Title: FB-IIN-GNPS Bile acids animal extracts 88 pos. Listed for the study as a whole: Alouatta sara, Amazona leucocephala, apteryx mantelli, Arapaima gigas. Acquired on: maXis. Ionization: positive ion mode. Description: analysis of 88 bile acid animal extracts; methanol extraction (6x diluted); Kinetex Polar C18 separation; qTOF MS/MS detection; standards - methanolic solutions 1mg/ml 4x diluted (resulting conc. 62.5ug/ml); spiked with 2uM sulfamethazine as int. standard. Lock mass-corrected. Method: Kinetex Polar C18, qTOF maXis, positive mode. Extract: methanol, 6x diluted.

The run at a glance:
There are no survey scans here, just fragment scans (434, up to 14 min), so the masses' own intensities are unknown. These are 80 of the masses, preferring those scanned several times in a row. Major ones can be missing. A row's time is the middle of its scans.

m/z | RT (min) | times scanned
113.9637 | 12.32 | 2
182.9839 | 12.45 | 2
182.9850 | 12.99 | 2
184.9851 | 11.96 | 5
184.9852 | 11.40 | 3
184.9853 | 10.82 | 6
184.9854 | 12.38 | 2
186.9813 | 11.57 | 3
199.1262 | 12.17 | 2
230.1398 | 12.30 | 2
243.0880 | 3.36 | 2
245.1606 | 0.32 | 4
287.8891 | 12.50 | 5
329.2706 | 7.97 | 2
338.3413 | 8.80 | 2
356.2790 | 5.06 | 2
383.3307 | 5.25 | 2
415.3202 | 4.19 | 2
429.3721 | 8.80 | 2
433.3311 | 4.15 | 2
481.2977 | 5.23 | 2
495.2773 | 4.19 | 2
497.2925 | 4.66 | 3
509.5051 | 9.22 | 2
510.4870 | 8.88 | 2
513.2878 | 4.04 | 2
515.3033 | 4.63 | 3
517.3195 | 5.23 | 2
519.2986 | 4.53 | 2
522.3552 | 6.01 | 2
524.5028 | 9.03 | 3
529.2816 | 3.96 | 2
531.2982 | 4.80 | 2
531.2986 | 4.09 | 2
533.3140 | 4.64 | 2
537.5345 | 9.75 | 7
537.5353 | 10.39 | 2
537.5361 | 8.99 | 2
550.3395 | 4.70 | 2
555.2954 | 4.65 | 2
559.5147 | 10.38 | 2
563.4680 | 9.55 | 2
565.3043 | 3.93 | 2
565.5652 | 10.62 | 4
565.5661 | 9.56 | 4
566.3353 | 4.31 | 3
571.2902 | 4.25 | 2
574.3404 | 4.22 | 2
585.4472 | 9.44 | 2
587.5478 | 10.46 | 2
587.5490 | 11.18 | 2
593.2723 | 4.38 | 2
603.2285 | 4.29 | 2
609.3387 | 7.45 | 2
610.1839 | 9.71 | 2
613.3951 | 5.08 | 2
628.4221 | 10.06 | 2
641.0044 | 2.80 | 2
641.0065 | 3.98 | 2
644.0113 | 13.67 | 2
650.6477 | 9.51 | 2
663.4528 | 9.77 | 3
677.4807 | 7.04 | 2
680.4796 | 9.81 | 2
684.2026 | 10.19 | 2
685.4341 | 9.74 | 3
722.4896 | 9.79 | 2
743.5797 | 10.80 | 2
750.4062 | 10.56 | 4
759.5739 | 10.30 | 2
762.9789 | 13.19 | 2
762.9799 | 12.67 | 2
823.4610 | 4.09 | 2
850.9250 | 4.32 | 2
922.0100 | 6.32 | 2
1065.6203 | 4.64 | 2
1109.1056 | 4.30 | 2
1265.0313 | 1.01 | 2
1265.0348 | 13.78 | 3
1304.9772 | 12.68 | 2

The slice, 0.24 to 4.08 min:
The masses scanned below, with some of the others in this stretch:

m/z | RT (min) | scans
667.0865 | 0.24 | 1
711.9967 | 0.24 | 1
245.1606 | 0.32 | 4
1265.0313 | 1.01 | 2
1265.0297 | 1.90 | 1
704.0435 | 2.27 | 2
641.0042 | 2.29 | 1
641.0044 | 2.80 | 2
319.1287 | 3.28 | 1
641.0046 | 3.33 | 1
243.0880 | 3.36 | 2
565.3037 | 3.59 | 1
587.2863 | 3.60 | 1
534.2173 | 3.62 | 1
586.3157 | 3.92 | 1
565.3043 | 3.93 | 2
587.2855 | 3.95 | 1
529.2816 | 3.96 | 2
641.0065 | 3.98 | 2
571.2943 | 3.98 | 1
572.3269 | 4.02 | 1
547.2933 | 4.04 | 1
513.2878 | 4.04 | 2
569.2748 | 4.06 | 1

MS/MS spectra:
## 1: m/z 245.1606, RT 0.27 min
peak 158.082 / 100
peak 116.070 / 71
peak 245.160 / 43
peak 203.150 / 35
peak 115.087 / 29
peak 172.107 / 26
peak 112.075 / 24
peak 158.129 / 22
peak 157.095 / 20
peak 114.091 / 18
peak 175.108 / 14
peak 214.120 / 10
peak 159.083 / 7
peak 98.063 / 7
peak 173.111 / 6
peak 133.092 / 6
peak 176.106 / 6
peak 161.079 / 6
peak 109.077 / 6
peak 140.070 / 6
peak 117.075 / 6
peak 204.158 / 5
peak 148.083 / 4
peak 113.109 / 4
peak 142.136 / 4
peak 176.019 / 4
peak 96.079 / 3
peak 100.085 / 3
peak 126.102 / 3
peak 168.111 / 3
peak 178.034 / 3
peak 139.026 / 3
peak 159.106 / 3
Likely formula C10H20N4O3 ([M+H]+, ion C10H21N4O3+).
Chance of each structure for C10H20N4O3 [M+H]+: CN=C(NC)NCCCC(NC(C)=O)C(=O)O (in silico): 0.17; something else: 0.83
Annotated peaks: 114.091 C6H12NO+; 115.087 C5H11N2O+; 116.070 C5H10NO2+; 140.070 C7H10NO2+; 158.129 C7H16N3O+ loss of C3H5NO2; 172.107 C7H14N3O2+ loss of C3H7NO; 175.108 C7H15N2O3+ loss of C3H6N2; 203.150 C8H19N4O2+ loss of C2H2O; 245.160 C10H21N4O3+ precursor

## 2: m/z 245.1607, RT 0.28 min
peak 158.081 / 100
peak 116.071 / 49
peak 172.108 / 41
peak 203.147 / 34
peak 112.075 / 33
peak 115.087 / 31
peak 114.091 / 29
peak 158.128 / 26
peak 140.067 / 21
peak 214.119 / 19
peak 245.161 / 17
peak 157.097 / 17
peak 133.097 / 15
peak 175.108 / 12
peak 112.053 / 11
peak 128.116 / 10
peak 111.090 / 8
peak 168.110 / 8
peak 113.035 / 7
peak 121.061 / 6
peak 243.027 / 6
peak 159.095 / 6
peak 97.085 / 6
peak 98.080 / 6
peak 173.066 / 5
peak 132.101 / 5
Likely formula C10H20N4O3 ([M+H]+, ion C10H21N4O3+). Class: Carboxylic acids and derivatives.
Chance of each structure for C10H20N4O3 [M+H]+: CN=C(NC)NCCCC(NC(C)=O)C(=O)O (in silico): 0.17; something else: 0.83
Annotated peaks: 112.075 C6H10NO+; 113.035 C4H5N2O2+; 114.091 C6H12NO+; 115.087 C5H11N2O+; 116.071 C5H10NO2+; 121.061 C3H9N2O3+; 133.097 C5H13N2O2+; 157.097 C7H13N2O2+ loss of C3H8N2O; 158.081 C7H12NO3+ loss of C3H9N3; 158.128 C7H16N3O+ loss of C3H5NO2; 172.108 C7H14N3O2+ loss of C3H7NO; 173.066 C5H9N4O3+ loss of C5H12; 175.108 C7H15N2O3+ loss of C3H6N2; 245.161 C10H21N4O3+ precursor

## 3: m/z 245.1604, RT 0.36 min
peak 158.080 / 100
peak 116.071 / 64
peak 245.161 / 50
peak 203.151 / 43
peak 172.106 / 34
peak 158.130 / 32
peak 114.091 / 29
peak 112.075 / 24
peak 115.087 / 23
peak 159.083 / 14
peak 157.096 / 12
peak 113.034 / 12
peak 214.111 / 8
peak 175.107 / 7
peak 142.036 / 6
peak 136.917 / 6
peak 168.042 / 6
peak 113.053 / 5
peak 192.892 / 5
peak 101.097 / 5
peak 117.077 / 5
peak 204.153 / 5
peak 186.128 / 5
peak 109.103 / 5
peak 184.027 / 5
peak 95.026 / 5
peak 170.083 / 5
Likely formula C10H20N4O3 ([M+H]+, ion C10H21N4O3+). Class: Carboxylic acids and derivatives.
Chance of each structure for C10H20N4O3 [M+H]+: CN=C(NC)NCCCC(NC(C)=O)C(=O)O (in silico): 0.17; something else: 0.83
Annotated peaks: 101.097 C6H13O+; 112.075 C6H10NO+; 113.034 C4H5N2O2+; 114.091 C6H12NO+; 115.087 C5H11N2O+; 116.071 C5H10NO2+; 157.096 C7H13N2O2+ loss of C3H8N2O; 158.080 C7H12NO3+ loss of C3H9N3; 175.107 C7H15N2O3+ loss of C3H6N2; 203.151 C8H19N4O2+ loss of C2H2O; 245.161 C10H21N4O3+ precursor

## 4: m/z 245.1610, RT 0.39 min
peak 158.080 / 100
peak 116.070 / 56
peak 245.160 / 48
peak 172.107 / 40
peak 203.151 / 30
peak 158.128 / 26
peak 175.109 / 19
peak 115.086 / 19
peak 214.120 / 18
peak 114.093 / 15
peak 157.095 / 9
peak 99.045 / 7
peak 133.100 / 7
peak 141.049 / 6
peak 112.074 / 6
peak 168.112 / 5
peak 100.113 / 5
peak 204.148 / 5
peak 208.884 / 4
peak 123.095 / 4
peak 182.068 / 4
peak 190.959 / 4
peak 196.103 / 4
Likely formula C10H20N4O3 ([M+H]+, ion C10H21N4O3+). Class: Carboxylic acids and derivatives.
Chance of each structure for C10H20N4O3 [M+H]+: CN=C(NC)NCCCC(NC(C)=O)C(=O)O (in silico): 0.17; something else: 0.83
Annotated peaks: 99.045 C5H7O2+; 100.113 C6H14N+; 115.086 C5H11N2O+; 116.070 C5H10NO2+; 158.080 C7H12NO3+ loss of C3H9N3; 168.112 C8H14N3O+ loss of C2H7NO2; 172.107 C7H14N3O2+ loss of C3H7NO; 245.160 C10H21N4O3+ precursor

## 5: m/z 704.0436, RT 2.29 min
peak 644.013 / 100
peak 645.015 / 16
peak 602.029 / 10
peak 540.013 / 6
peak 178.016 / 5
Formula C19H21ClF3N3O20 ([M+H]+), rings plus double bonds: 9. No structure assigned.
Annotated peaks: 644.013 C18H18ClF3NO19+ loss of CH4N2O

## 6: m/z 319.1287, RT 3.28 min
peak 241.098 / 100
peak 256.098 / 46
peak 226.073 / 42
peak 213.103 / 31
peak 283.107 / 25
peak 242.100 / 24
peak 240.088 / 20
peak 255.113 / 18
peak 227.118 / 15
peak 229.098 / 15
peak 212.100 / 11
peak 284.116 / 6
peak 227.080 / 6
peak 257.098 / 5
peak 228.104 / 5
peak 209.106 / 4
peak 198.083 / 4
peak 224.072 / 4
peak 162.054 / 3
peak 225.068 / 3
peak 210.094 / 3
Likely formula C16H18N2O5 ([M+H]+, ion C16H19N2O5+).
Chance of each structure for C16H18N2O5 [M+H]+: C=CC1=C(C)C(O)(C=C2NC(=O)C(CCC(=O)O)=C2C)NC1=O: 0.10; C=CC1=C(C)C(=O)NC1(O)C=C1NC(=O)C(CCC(=O)O)=C1C: 0.08; C=CC1=C(C)C(=O)NC1=CC1(O)NC(=O)C(CCC(=O)O)=C1C: 0.05; something else: 0.77
Annotated peaks: 209.106 C14H13N2+; 226.073 C13H10N2O2+•; 227.080 C13H11N2O2+ loss of C3H8O3; 227.118 C14H15N2O+ loss of C2H4O4; 229.098 C13H13N2O2+ loss of C3H6O3; 240.088 C14H12N2O2+•; 241.098 C14H13N2O2+ loss of C2H6O3; 255.113 C15H15N2O2+ loss of CH2O2 + H2O; 283.107 C16H15N2O3+ loss of 2 H2O

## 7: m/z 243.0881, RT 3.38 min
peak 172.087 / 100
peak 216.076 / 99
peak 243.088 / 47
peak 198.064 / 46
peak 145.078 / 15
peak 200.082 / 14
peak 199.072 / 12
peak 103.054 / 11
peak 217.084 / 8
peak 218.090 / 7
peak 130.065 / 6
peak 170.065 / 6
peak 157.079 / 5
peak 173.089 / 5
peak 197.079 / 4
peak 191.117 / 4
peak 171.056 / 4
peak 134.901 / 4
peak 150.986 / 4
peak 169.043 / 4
lumichrome, C12H10N4O2, [M+H]+, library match (level 2). SMILES Cc1cc2nc3[nH]c(=O)[nH]c(=O)c3nc2cc1C.
Annotated peaks: 103.054 C8H7+; 130.065 C9H8N+; 172.087 C10H10N3+ loss of C2HNO2; 200.082 C11H10N3O+ loss of HNCO; 216.076 C11H10N3O2+ loss of HCN; 243.088 C12H11N4O2+ precursor

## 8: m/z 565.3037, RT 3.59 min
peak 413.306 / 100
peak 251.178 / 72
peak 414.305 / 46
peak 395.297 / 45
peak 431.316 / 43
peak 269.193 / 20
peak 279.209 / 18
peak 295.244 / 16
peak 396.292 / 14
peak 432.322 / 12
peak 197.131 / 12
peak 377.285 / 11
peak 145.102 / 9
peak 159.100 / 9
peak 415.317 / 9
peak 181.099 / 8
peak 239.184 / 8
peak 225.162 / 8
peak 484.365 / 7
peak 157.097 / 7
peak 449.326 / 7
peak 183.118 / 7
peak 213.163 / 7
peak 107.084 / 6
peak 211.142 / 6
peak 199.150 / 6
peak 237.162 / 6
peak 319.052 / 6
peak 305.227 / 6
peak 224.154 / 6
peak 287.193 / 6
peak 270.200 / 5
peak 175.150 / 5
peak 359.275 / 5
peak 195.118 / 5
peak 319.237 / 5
Ion formula C27H49O10S+; adduct and structure open. Another ion of the same compound would help confirm this.

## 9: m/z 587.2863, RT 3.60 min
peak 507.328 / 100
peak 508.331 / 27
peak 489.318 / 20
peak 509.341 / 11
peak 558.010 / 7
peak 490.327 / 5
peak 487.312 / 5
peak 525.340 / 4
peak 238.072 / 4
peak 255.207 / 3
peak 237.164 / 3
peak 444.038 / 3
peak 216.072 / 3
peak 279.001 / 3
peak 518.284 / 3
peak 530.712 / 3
Likely formula C27H48O10S ([M+Na]+, ion C27H48NaO10S+).
Chance of each structure for C27H48O10S [M+Na]+: CC(CO)CCCC(C)C1C(O)C(O)C2C1(C)CCC1C3(C)CCC(O)CC3C(OS(=O)(=O)O)C(O)C12O: 0.11; CC(C)CCCC(C)C1C(O)C(O)C2C3C(OS(=O)(=O)O)C(O)C4(O)CC(O)C(O)CC4(C)C3CCC12C: 0.03; something else: 0.86
Annotated peaks: 489.318 C27H46NaO6+ loss of H2O4S; 507.328 C27H48NaO7+ loss of SO3

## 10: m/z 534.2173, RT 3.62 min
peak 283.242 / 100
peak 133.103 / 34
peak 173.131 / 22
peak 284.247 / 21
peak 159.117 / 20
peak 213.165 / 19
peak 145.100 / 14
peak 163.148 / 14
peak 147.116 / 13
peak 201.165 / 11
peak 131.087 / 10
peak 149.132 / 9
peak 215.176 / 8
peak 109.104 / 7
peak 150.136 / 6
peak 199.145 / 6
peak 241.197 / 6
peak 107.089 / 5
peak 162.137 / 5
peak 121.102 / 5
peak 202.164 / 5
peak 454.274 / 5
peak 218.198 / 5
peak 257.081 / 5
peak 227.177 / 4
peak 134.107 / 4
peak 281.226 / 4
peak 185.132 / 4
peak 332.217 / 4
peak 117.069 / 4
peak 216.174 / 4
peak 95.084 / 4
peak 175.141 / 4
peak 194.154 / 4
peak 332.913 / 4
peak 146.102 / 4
By mass alone: 163.148 C12H19+, 159.117 C12H15+, 149.132 C11H17+, 147.116 C11H15+, 145.100 C11H13+, 121.102 C9H13+.

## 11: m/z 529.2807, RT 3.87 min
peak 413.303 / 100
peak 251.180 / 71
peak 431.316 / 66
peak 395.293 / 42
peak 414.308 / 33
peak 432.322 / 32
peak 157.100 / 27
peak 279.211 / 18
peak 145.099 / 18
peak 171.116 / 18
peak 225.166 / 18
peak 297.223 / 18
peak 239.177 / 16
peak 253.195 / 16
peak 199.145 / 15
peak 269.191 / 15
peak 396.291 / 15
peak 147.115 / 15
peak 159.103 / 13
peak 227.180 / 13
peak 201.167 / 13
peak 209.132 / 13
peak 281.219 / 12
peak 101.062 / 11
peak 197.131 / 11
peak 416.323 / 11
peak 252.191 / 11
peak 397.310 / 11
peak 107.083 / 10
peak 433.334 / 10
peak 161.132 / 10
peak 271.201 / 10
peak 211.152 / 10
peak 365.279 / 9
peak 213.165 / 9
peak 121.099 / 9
Ion formula probably C27H45O8S+.

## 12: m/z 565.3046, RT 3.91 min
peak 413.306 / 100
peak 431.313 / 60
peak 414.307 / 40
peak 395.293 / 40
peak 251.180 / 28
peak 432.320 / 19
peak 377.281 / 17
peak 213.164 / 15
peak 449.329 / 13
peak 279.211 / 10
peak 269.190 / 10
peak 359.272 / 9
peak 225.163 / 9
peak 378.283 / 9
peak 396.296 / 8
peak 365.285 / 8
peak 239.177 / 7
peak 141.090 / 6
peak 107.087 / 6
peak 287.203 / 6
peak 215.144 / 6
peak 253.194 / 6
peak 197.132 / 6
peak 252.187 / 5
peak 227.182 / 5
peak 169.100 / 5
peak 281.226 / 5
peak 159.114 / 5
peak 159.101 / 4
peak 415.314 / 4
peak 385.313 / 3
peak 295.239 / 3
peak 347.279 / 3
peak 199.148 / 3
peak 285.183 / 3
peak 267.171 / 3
Ion formula C27H49O10S+; adduct and structure open. Another ion of the same compound would help confirm this.

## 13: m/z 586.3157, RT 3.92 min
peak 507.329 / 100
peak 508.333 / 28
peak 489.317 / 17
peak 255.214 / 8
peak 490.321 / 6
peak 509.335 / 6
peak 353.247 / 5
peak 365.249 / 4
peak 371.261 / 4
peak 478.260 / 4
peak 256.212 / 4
Ranked ion formulas (unconfirmed): C28H48N3O8S+, score 0.16.

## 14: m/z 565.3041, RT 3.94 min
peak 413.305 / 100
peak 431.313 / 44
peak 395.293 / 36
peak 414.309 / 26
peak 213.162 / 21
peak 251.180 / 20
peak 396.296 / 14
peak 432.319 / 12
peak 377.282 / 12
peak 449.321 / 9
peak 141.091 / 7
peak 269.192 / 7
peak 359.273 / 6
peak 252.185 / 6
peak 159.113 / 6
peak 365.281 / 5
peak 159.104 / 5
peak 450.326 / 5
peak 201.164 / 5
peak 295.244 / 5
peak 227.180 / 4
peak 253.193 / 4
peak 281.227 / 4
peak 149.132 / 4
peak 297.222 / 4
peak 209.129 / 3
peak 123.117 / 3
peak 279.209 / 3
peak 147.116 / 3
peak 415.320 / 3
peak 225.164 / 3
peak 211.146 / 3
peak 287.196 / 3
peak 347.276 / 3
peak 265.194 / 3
Ion formula C27H49O10S+; adduct and structure open. Another ion of the same compound would help confirm this.

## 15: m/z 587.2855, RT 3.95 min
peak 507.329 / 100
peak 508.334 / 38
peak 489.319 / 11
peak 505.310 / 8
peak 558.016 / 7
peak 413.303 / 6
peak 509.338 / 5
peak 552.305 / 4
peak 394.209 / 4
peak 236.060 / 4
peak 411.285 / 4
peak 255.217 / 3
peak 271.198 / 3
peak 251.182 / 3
Likely formula C27H48O10S ([M+Na]+, ion C27H48NaO10S+). Class: Steroids and steroid derivatives.
Chance of each structure for C27H48O10S [M+Na]+: CC(CO)CCCC(C)C1C(O)C(O)C2C1(C)CCC1C3(C)CCC(O)CC3C(OS(=O)(=O)O)C(O)C12O: 0.11; CC(C)CCCC(C)C1C(O)C(O)C2C3C(OS(=O)(=O)O)C(O)C4(O)CC(O)C(O)CC4(C)C3CCC12C: 0.03; something else: 0.86
Annotated peaks: 413.303 C25H42NaO3+; 489.319 C27H46NaO6+ loss of H2O4S; 507.329 C27H48NaO7+ loss of SO3

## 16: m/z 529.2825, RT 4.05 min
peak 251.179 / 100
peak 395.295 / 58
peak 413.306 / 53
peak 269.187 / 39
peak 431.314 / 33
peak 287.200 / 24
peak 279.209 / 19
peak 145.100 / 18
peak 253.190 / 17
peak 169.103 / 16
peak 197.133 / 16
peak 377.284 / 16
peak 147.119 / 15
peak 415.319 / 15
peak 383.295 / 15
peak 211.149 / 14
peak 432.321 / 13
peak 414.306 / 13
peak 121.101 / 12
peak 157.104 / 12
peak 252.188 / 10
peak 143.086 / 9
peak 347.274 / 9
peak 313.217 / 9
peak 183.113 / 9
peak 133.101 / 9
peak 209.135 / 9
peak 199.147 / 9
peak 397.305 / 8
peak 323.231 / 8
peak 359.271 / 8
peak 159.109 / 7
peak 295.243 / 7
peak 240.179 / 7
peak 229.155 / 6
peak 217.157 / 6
Ion formula probably C27H45O8S+. Another ion of the same compound would help confirm this.

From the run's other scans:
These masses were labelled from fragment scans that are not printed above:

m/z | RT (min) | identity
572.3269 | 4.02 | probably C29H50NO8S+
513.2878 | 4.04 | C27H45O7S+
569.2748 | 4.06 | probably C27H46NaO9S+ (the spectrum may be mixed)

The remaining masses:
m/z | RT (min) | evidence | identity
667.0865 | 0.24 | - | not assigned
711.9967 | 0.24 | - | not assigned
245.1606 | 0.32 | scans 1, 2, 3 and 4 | probably C10H20N4O3 [M+H]+
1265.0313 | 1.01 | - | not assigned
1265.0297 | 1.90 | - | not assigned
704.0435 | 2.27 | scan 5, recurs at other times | probably C19H21ClF3N3O20 [M+H]+ (perhaps background, or a peak's tail)
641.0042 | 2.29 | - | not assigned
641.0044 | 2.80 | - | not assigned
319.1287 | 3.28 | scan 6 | probably C16H18N2O5 [M+H]+
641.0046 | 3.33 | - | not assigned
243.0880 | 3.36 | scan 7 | putatively lumichrome, C12H10N4O2 [M+H]+
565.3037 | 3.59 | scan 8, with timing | probably [M+H]+ of the molecule that gives 587.2863 (C27H48O10S)
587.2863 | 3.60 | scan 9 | probably C27H48O10S [M+Na]+
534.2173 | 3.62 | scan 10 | not assigned
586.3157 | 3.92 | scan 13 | not assigned
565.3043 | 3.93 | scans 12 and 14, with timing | probably [M+H]+ of the molecule that gives 587.2855 (C27H48O10S)
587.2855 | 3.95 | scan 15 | probably C27H48O10S [M+Na]+
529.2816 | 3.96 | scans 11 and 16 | tentatively C27H45O8S+
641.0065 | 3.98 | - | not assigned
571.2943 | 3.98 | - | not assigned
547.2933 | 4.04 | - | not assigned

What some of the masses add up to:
- At 3.60 min, 2 masses probably come from one molecule, C27H48O10S: 587.2863 [M+Na]+ and 565.3037 [M+H]+.
- At 3.95 min, 2 masses probably come from one molecule, C27H48O10S: 587.2855 [M+Na]+ and 565.3043 [M+H]+.